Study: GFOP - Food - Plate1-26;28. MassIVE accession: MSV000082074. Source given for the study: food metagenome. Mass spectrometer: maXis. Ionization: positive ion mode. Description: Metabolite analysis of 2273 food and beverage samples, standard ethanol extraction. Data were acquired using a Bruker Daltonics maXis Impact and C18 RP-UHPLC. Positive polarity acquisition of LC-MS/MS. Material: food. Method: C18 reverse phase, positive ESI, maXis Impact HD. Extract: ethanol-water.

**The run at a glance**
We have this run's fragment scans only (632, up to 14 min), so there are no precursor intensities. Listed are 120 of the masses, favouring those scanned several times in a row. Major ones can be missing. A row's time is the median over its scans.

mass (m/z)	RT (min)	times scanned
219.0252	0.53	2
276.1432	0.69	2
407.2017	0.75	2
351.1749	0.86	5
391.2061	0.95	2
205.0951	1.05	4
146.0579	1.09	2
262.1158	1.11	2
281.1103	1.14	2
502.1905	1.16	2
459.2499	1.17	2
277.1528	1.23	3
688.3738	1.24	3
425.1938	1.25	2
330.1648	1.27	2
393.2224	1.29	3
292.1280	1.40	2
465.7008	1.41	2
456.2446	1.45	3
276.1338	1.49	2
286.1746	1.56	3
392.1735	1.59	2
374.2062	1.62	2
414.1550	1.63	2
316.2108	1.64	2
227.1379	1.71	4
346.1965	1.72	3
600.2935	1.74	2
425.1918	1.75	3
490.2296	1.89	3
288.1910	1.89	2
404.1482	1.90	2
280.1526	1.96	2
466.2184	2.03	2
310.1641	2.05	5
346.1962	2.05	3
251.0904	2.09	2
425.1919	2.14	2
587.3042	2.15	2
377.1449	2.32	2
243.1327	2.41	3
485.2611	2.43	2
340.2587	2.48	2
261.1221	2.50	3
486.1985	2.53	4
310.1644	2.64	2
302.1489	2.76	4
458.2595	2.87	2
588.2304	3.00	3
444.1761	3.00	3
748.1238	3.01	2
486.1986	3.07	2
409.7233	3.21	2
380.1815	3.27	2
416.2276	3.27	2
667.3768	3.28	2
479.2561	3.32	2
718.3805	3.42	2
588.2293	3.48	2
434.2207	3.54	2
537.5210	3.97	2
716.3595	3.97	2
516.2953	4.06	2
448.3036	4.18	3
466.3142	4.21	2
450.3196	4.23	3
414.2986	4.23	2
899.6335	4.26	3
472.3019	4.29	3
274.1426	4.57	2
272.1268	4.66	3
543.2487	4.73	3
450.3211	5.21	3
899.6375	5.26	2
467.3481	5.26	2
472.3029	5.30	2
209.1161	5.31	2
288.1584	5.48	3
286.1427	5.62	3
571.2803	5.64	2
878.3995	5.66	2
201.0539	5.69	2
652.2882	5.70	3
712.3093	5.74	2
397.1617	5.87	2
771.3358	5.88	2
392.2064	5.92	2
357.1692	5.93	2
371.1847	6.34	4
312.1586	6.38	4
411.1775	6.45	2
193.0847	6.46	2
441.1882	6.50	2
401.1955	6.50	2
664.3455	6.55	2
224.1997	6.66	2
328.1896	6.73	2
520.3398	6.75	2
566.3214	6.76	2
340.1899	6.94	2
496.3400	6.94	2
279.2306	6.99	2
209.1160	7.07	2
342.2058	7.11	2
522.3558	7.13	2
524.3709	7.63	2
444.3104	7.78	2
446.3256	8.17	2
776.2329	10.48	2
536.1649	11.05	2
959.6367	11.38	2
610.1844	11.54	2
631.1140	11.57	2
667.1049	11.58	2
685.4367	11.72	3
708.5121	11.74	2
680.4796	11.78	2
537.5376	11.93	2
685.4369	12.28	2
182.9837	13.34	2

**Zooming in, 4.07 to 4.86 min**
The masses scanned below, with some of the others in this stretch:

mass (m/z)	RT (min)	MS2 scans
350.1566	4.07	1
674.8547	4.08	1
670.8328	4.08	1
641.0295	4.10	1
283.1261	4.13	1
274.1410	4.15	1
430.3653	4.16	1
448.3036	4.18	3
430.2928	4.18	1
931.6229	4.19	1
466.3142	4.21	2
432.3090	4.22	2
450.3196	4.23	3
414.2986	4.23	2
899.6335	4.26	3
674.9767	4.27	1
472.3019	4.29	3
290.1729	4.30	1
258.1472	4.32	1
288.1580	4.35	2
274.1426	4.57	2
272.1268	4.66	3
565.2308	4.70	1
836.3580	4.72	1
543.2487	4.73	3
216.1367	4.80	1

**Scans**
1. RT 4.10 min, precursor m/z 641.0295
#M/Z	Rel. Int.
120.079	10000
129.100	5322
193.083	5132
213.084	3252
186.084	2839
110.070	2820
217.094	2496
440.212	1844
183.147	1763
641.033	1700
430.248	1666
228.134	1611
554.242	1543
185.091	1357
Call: Formula: undetermined. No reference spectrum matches.

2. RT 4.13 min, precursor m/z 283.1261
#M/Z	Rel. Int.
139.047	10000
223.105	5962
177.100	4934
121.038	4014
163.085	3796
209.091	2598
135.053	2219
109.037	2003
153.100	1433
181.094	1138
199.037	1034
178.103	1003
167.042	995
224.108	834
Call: C13H19N2O5+; most likely C13H18N2O5 as [M+H]+. No structure assigned. Likely class: Carboxylic acids and derivatives.
Annotated peaks:
223.105 C11H15N2O3+ (loss of C2H4O2)
209.091 C10H13N2O3+ (loss of C3H6O2)
181.094 C9H13N2O2+ (loss of C4H6O3)
177.100 C10H13N2O+ (loss of C3H6O4)
167.042 C7H7N2O3+ (loss of C6H12O2)
163.085 C9H11N2O+ (loss of C4H8O4)
153.100 C8H13N2O+ (loss of C5H6O4)
139.047 C6H7N2O2+ (loss of C7H12O3)
135.053 C7H7N2O+ (loss of C6H12O4)
121.038 C6H5N2O+ (loss of C7H14O4)
109.037 C5H5N2O+ (loss of C8H14O4)

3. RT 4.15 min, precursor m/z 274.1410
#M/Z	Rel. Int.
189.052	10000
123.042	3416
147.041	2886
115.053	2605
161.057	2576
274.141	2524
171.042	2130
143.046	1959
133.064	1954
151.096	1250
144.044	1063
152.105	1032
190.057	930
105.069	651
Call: Tentatively O=C(C=CC=Cc1ccc(O)c(O)c1)N1CCCCC1 (C16H19NO3, [M+H]+).
Chance of each structure for C16H19NO3 [M+H]+:
O=C(C=CC=Cc1ccc(O)c(O)c1)N1CCCCC1, p=0.65
O=C(C=CC=Cc1cccc(O)c1O)N1CCCCC1 (in silico), p=0.03
other, p=0.32
Annotated peaks:
274.141 C16H20NO3+ precursor
189.052 C11H9O3+ (loss of C5H11N)
171.042 C11H7O2+ (loss of C5H13NO)
161.057 C10H9O2+ (loss of C6H11NO)
152.105 C9H14NO+ (loss of C7H6O2)
147.041 C9H7O2+ (loss of C7H13NO)
144.044 C9H6NO+ (loss of C7H14O2)
143.046 C10H7O+ (loss of C6H13NO2)
133.064 C9H9O+ (loss of C7H11NO2)
123.042 C7H7O2+ (loss of C9H13NO)
115.053 C9H7+ (loss of C7H13NO3)
105.069 C8H9+ (loss of C8H11NO3)

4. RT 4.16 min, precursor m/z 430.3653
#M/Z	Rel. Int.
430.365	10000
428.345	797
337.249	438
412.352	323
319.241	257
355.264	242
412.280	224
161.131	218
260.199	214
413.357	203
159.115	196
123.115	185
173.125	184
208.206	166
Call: Tentative composition C28H48NO2+.

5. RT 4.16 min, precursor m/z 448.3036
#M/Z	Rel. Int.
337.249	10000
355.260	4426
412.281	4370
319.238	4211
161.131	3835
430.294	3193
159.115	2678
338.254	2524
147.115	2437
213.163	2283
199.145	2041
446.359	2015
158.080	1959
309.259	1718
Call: Ion formula C26H42NO5+; adduct and structure open. Likely class: Steroids and steroid derivatives.
Annotated peaks:
430.294 C26H40NO4+ (loss of H2O)
412.281 C26H38NO3+ (loss of 2 H2O)
355.260 C24H35O2+ (loss of C2H7NO3)
337.249 C24H33O+
319.238 C24H31+
213.163 C16H21+
199.145 C15H19+
161.131 C12H17+
159.115 C12H15+
158.080 C7H12NO3+
147.115 C11H15+

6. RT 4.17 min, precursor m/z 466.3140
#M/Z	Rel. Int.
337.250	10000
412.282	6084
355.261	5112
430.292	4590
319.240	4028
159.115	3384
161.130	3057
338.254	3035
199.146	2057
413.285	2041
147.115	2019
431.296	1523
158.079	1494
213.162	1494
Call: glycocholic acid, CC(CCC(=O)NCC(=O)O)C1CCC2C3C(O)CC4CC(O)CCC4(C)C3CC(O)C12C or a close isomer (C26H43NO6, [M+H]+). Likely class: Steroids and steroid derivatives.
Chance of each structure for C26H43NO6 [M+H]+:
glycocholic acid, CC(CCC(=O)NCC(=O)O)C1CCC2C3C(O)CC4CC(O)CCC4(C)C3CC(O)C12C, p=0.43
other, p=0.57
Annotated peaks:
430.292 C26H40NO4+ (loss of 2 H2O)
412.282 C26H38NO3+ (loss of 3 H2O)
355.261 C24H35O2+
337.250 C24H33O+
319.240 C24H31+
213.162 C16H21+
199.146 C15H19+
161.130 C12H17+
159.115 C12H15+
158.079 C7H12NO3+
147.115 C11H15+

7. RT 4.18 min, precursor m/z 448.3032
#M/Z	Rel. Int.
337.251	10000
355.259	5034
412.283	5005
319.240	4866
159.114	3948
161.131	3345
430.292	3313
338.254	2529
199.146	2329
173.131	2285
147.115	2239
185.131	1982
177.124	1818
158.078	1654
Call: Ion formula C26H42NO5+; adduct and structure open. Likely class: Steroids and steroid derivatives.
Annotated peaks:
430.292 C26H40NO4+ (loss of H2O)
412.283 C26H38NO3+ (loss of 2 H2O)
355.259 C24H35O2+ (loss of C2H7NO3)
337.251 C24H33O+
319.240 C24H31+
199.146 C15H19+
185.131 C14H17+
177.124 C12H17O+
173.131 C13H17+
161.131 C12H17+
159.114 C12H15+
158.078 C7H12NO3+
147.115 C11H15+

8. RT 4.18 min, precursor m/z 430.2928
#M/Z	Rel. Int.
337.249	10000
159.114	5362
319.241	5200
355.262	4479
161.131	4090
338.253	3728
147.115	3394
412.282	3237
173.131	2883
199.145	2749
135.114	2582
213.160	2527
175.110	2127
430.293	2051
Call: Comes out with scan 6, and together they fit one molecule, C26H43NO6, as [M+H]+ there and [M+H-2H2O]+ here. So this ion is probably C26H40NO4+.
Annotated peaks:
430.293 C26H40NO4+ precursor
412.282 C26H38NO3+ (loss of H2O)
355.262 C24H35O2+ (loss of C2H5NO2)
337.249 C24H33O+ (loss of C2H7NO3)
319.241 C24H31+
213.160 C16H21+
199.145 C15H19+
175.110 C12H15O+
173.131 C13H17+
161.131 C12H17+
159.114 C12H15+
147.115 C11H15+
135.114 C10H15+

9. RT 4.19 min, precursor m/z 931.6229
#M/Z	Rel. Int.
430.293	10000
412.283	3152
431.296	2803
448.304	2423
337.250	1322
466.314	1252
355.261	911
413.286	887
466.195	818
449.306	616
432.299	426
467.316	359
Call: Ion formula C52H87N2O12+; adduct and structure open. Likely class: Steroids and steroid derivatives.
Annotated peaks:
466.314 C26H44NO6+
466.195 C30H28NO4+
448.304 C26H42NO5+
430.293 C26H40NO4+
355.261 C24H35O2+
337.250 C24H33O+

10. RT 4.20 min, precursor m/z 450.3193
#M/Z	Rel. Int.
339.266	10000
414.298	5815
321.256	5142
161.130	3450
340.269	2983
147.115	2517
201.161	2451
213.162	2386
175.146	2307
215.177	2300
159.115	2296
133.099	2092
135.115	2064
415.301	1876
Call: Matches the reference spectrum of Glycoursodeoxycholic acid. Formula C26H43NO5, ion [M+H]+, structure CC(CCC(=O)NCC(=O)O)C1CCC2C3C(O)CC4CC(O)CCC4(C)C3CCC12C. Ambiguous: glycodeoxycholic acid (CC(CCC(=O)NCC(=O)O)C1CCC2C3CCC4CC(O)CCC4(C)C3CC(O)C12C) fits too. Compound class: Steroids and steroid derivatives.
Annotated peaks:
414.298 C26H40NO3+ (loss of 2 H2O)
339.266 C24H35O+
321.256 C24H33+
215.177 C16H23+
213.162 C16H21+
201.161 C15H21+
175.146 C13H19+
161.130 C12H17+
159.115 C12H15+
147.115 C11H15+
135.115 C10H15+
133.099 C10H13+

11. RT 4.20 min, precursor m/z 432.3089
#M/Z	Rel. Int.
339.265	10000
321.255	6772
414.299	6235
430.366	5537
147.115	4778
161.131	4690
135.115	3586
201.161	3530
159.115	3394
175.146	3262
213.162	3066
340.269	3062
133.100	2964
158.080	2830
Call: Elutes with scan 10, and together they fit one molecule, C26H43NO5, as [M+H]+ there and [M+H-H2O]+ here. So this ion is probably C26H42NO4+.
Annotated peaks:
414.299 C26H40NO3+ (loss of H2O)
339.265 C24H35O+ (loss of C2H7NO3)
321.255 C24H33+
213.162 C16H21+
201.161 C15H21+
175.146 C13H19+
161.131 C12H17+
159.115 C12H15+
158.080 C7H12NO3+
147.115 C11H15+
135.115 C10H15+
133.100 C10H13+

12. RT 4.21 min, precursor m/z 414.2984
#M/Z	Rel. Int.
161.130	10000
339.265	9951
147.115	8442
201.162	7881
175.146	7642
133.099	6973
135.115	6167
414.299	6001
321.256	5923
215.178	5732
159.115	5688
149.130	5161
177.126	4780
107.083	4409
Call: Elutes with scan 10, and the two masses fit one molecule, C26H43NO5, as [M+H]+ there and [M+H-2H2O]+ here. The ion is then C26H40NO3+.
Annotated peaks:
414.299 C26H40NO3+ precursor
339.265 C24H35O+ (loss of C2H5NO2)
321.256 C24H33+ (loss of C2H7NO3)
215.178 C16H23+ (loss of C10H17NO3)
201.162 C15H21+
177.126 C12H17O+
175.146 C13H19+
161.130 C12H17+
159.115 C12H15+
149.130 C11H17+
147.115 C11H15+
135.115 C10H15+
133.099 C10H13+
107.083 C8H11+

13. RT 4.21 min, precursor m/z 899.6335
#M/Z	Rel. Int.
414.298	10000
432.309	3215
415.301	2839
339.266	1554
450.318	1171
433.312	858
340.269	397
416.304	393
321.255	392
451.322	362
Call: Ion formula C52H87N2O10+; adduct and structure open. Likely class: Steroids and steroid derivatives.
Annotated peaks:
450.318 C26H44NO5+
432.309 C26H42NO4+
414.298 C26H40NO3+
339.266 C24H35O+

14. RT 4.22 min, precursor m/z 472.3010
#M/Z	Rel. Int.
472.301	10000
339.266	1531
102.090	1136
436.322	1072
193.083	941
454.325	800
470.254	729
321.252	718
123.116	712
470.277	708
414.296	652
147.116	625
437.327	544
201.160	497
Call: Appears at about the same time as scan 10, and the two masses fit one molecule, C26H43NO5, as [M+H]+ there and [M+Na]+ here. [M+Na]+ of C26H43NO5, probably Glycoursodeoxycholic acid, CC(CCC(=O)NCC(=O)O)C1CCC2C3C(O)CC4CC(O)CCC4(C)C3CCC12C. Likely class: Steroids and steroid derivatives. Another ion of the same compound would help confirm this.
Annotated peaks:
472.301 C26H43NNaO5+ precursor
147.116 C11H15+
123.116 C9H15+
102.090 C5H12NO+

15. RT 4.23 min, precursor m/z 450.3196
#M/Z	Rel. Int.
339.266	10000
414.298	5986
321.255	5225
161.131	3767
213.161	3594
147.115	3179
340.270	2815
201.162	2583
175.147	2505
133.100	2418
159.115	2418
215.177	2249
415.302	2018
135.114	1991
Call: Putatively Glycoursodeoxycholic acid (C26H43NO5, [M+H]+): CC(CCC(=O)NCC(=O)O)C1CCC2C3C(O)CC4CC(O)CCC4(C)C3CCC12C Could also be glycodeoxycholic acid (CC(CCC(=O)NCC(=O)O)C1CCC2C3CCC4CC(O)CCC4(C)C3CC(O)C12C). (Lipids and lipid-like molecules / Steroids and steroid derivatives).
Annotated peaks:
414.298 C26H40NO3+ (loss of 2 H2O)
339.266 C24H35O+
321.255 C24H33+
215.177 C16H23+
213.161 C16H21+
201.162 C15H21+
175.147 C13H19+
161.131 C12H17+
159.115 C12H15+
147.115 C11H15+
135.114 C10H15+
133.100 C10H13+

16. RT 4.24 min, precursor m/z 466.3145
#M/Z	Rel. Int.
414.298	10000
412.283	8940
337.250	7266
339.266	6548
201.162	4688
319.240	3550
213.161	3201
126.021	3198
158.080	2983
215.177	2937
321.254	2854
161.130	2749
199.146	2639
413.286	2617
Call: Ion formula C26H44NO6+; adduct and structure open. Likely class: Steroids and steroid derivatives.
Annotated peaks:
412.283 C26H38NO3+ (loss of 3 H2O)
339.266 C24H35O+
337.250 C24H33O+
321.254 C24H33+
319.240 C24H31+
215.177 C16H23+
213.161 C16H21+
201.162 C15H21+
199.146 C15H19+
161.130 C12H17+
158.080 C7H12NO3+

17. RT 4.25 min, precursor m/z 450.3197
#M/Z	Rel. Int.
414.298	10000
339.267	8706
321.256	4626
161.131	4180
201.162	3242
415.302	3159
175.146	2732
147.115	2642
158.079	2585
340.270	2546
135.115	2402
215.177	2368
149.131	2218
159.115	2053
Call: Ion formula C26H44NO5+; adduct and structure open. Likely class: Steroids and steroid derivatives. Possibly formed in the source.
Annotated peaks:
414.298 C26H40NO3+ (loss of 2 H2O)
339.267 C24H35O+
321.256 C24H33+
215.177 C16H23+
201.162 C15H21+
175.146 C13H19+
161.131 C12H17+
159.115 C12H15+
158.079 C7H12NO3+
149.131 C11H17+
147.115 C11H15+
135.115 C10H15+

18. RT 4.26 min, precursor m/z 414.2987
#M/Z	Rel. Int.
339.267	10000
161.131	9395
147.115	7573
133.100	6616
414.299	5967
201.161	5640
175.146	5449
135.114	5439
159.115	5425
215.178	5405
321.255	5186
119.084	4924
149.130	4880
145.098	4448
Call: Comes out with scan 10, and together they fit one molecule, C26H43NO5, as [M+H]+ there and [M+H-2H2O]+ here. That would make the ion C26H40NO3+.
Annotated peaks:
414.299 C26H40NO3+ precursor
339.267 C24H35O+ (loss of C2H5NO2)
321.255 C24H33+ (loss of C2H7NO3)
215.178 C16H23+ (loss of C10H17NO3)
201.161 C15H21+
175.146 C13H19+
161.131 C12H17+
159.115 C12H15+
149.130 C11H17+
147.115 C11H15+
145.098 C11H13+
135.114 C10H15+
133.100 C10H13+
119.084 C9H11+

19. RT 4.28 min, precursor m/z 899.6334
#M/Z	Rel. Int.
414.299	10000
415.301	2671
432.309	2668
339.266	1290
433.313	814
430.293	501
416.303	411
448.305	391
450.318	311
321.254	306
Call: Ion formula C52H87N2O10+; adduct and structure open. Likely class: Steroids and steroid derivatives.
Annotated peaks:
432.309 C26H42NO4+
430.293 C26H40NO4+
414.299 C26H40NO3+
339.266 C24H35O+

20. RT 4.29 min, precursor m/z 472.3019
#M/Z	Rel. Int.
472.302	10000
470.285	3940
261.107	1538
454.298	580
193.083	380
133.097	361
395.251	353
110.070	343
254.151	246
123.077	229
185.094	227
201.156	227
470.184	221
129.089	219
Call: Appears at about the same time as scan 10, and the two masses fit one molecule, C26H43NO5, as [M+H]+ there and [M+Na]+ here. So this ion is probably C26H43NNaO5+.

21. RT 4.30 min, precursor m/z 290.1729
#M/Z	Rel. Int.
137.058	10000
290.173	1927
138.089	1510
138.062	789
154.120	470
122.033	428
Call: Ion formula C17H24NO3+; adduct and structure open. Likely class: Phenols.
Annotated peaks:
290.173 C17H24NO3+ precursor
154.120 C9H16NO+ (loss of C8H8O2)
138.089 C8H12NO+ (loss of C9H12O2)
137.058 C8H9O2+ (loss of C9H15NO)

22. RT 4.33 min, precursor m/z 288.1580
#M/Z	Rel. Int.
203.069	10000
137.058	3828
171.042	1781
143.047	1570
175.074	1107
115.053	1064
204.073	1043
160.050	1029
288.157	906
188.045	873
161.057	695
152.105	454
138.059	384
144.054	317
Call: Ion formula C17H22NO3+; adduct and structure open. Likely class: Phenols.
Annotated peaks:
288.157 C17H22NO3+ precursor
203.069 C12H11O3+ (loss of C5H11N)
175.074 C11H11O2+ (loss of C6H11NO)
171.042 C11H7O2+ (loss of C6H15NO)
161.057 C10H9O2+ (loss of C7H13NO)
152.105 C9H14NO+ (loss of C8H8O2)
143.047 C10H7O+ (loss of C7H15NO2)
137.058 C8H9O2+ (loss of C9H13NO)
115.053 C9H7+ (loss of C8H15NO3)

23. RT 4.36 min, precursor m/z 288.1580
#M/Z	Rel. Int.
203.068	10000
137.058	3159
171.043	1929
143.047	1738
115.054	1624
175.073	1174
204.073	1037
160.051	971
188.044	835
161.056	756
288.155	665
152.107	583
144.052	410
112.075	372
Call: Ion formula C17H22NO3+; adduct and structure open. Likely class: Phenols.
Annotated peaks:
288.155 C17H22NO3+ precursor
203.068 C12H11O3+ (loss of C5H11N)
175.073 C11H11O2+ (loss of C6H11NO)
171.043 C11H7O2+ (loss of C6H15NO)
152.107 C9H14NO+ (loss of C8H8O2)
143.047 C10H7O+ (loss of C7H15NO2)
137.058 C8H9O2+ (loss of C9H13NO)
115.054 C9H7+ (loss of C8H15NO3)

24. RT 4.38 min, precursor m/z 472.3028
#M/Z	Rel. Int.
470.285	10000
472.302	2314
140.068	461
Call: Comes out with scan 10, and the two masses fit one molecule, C26H43NO5, as [M+H]+ there and [M+Na]+ here. The ion is then C26H43NNaO5+.

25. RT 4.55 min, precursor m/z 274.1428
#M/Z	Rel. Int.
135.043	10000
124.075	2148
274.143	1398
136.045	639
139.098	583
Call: [M+H]+ of C16H19NO3, probably Piperamide-C5:1, O=C(C=CCCc1ccc2c(c1)OCO2)N1CCCC1. Likely class: Benzodioxoles.
Chance of each structure for C16H19NO3 [M+H]+:
Piperamide-C5:1, O=C(C=CCCc1ccc2c(c1)OCO2)N1CCCC1, p=0.71
other, p=0.29
Annotated peaks:
274.143 C16H20NO3+ precursor
135.043 C8H7O2+ methylenedioxybenzyl or methoxybenzoyl
124.075 C7H10NO+ (loss of C9H10O2)

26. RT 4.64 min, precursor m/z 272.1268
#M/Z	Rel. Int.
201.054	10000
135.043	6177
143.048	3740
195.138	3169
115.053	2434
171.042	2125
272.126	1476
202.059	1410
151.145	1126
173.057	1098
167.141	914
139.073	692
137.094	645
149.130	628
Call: [M+H]+ of C16H17NO3. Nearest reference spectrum Piperyline, O=C(C=CC=Cc1ccc2c(c1)OCO2)N1CCCC1; the fit is partial, so an isomer is as likely. Compound class: Organoheterocyclic compounds / Benzodioxoles.
Annotated peaks:
272.126 C16H18NO3+ precursor
201.054 C12H9O3+ (loss of C4H9N)
173.057 C11H9O2+ (loss of C5H9NO)
171.042 C11H7O2+ (loss of C5H11NO)
143.048 C10H7O+ (loss of C6H11NO2)
135.043 C8H7O2+ (loss of C8H11NO)
115.053 C9H7+ (loss of C7H11NO3)

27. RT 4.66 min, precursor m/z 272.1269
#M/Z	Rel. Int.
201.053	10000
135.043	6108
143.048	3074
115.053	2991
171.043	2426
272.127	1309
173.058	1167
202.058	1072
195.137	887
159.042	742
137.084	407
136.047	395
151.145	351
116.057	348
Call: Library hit: Piperyline; C16H17NO3; [M+H]+; c1cc(C=CC=CC(=O)N2CCCC2)cc2c1OCO2. Belongs to Benzodioxoles.
Annotated peaks:
272.127 C16H18NO3+ precursor
201.053 C12H9O3+ (loss of C4H9N)
173.058 C11H9O2+ (loss of C5H9NO)
171.043 C11H7O2+ (loss of C5H11NO)
159.042 C10H7O2+ (loss of C6H11NO)
143.048 C10H7O+ (loss of C6H11NO2)
135.043 C8H7O2+ (loss of C8H11NO)
115.053 C9H7+ (loss of C7H11NO3)

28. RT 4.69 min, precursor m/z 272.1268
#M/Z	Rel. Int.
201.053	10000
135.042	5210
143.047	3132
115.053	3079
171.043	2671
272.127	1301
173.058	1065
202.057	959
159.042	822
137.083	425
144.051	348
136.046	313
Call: Level 2: Piperyline | C16H17NO3 | [M+H]+ | O=C(C=CC=Cc1ccc2c(c1)OCO2)N1CCCC1. Class: Benzodioxoles.
Annotated peaks:
272.127 C16H18NO3+ precursor
201.053 C12H9O3+ (loss of C4H9N)
173.058 C11H9O2+ (loss of C5H9NO)
171.043 C11H7O2+ (loss of C5H11NO)
159.042 C10H7O2+ (loss of C6H11NO)
143.047 C10H7O+ (loss of C6H11NO2)
135.042 C8H7O2+ (loss of C8H11NO)
115.053 C9H7+ (loss of C7H11NO3)

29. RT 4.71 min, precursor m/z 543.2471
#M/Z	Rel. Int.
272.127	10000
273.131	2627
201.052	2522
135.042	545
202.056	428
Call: Appears at about the same time as scan 27, and the two masses fit one molecule, C16H17NO3, as [M+H]+ there and [2M+H]+ here. The ion is then C32H35N2O6+.
Annotated peaks:
272.127 C16H18NO3+
201.052 C12H9O3+
135.042 C8H7O2+

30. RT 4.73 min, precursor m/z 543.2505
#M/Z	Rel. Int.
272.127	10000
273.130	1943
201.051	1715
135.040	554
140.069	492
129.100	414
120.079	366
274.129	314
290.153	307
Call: Elutes with scan 27, and together they fit one molecule, C16H17NO3, as [M+H]+ there and [2M+H]+ here. That would make the ion C32H35N2O6+.
Annotated peaks:
272.127 C16H18NO3+
201.051 C7H9N2O5+
140.069 C7H10NO2+
129.100 C6H13N2O+

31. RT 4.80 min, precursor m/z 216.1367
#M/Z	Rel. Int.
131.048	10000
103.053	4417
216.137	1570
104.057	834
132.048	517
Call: Ion formula C14H18NO+; adduct and structure open. Likely class: Cinnamic acids and derivatives.
Annotated peaks:
216.137 C14H18NO+ precursor
131.048 C9H7O+ (loss of C5H11N)
103.053 C8H7+ (loss of C6H11NO)

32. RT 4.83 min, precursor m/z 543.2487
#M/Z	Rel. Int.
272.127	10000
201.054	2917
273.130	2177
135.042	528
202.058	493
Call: Comes out with scan 27, and together they fit one molecule, C16H17NO3, as [M+H]+ there and [2M+H]+ here. So this ion is probably C32H35N2O6+.
Annotated peaks:
272.127 C16H18NO3+
201.054 C12H9O3+
135.042 C8H7O2+

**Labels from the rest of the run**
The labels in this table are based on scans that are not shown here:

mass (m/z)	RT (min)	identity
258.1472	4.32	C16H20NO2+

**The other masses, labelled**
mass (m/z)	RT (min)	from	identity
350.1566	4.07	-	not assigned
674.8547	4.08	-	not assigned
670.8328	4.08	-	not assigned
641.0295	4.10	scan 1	not assigned
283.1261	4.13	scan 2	probably C13H18N2O5 [M+H]+
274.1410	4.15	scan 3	tentatively O=C(C=CC=Cc1ccc(O)c(O)c1)N1CCCCC1, C16H19NO3 [M+H]+
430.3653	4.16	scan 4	tentatively C28H48NO2+
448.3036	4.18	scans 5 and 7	C26H42NO5+
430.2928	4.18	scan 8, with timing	probably [M+H-2H2O]+ of the molecule that gives 466.3142 (glycocholic acid or an isomer)
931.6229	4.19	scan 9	C52H87N2O12+
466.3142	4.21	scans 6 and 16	glycocholic acid or an isomer, C26H43NO6 [M+H]+
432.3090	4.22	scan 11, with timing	probably [M+H-H2O]+ of the molecule that gives 450.3196 (putatively Glycoursodeoxycholic acid or an isomer)
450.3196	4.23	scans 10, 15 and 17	putatively Glycoursodeoxycholic acid or an isomer, C26H43NO5 [M+H]+
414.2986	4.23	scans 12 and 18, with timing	probably [M+H-2H2O]+ of the molecule that gives 450.3196 (putatively Glycoursodeoxycholic acid or an isomer)
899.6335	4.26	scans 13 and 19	C52H87N2O10+
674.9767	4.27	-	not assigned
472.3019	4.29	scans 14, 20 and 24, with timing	probably [M+Na]+ of the molecule that gives 450.3196 (putatively Glycoursodeoxycholic acid or an isomer)
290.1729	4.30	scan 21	C17H24NO3+
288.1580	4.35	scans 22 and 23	C17H22NO3+
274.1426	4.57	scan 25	likely Piperamide-C5:1, C16H19NO3 [M+H]+
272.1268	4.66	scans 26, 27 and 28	putatively Piperyline, C16H17NO3 [M+H]+
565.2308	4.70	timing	probably [2M+Na]+ of the molecule that gives 272.1268 (putatively Piperyline)
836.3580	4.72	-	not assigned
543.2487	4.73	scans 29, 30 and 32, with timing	probably [2M+H]+ of the molecule that gives 272.1268 (putatively Piperyline)
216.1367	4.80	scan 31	C14H18NO+

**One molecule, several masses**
- At 4.21 min, 2 masses probably come from one molecule, glycocholic acid or an isomer (C26H43NO6): 466.3142 [M+H]+ and 430.2928 [M+H-2H2O]+.
- At 4.23 min, 4 masses probably come from one molecule, putatively Glycoursodeoxycholic acid or an isomer (C26H43NO5): 450.3196 [M+H]+, 472.3019 [M+Na]+, 432.3090 [M+H-H2O]+ and 414.2986 [M+H-2H2O]+.
- At 4.66 min, 3 masses probably come from one molecule, putatively Piperyline (C16H17NO3): 272.1268 [M+H]+, 543.2487 [2M+H]+ and 565.2308 [2M+Na]+.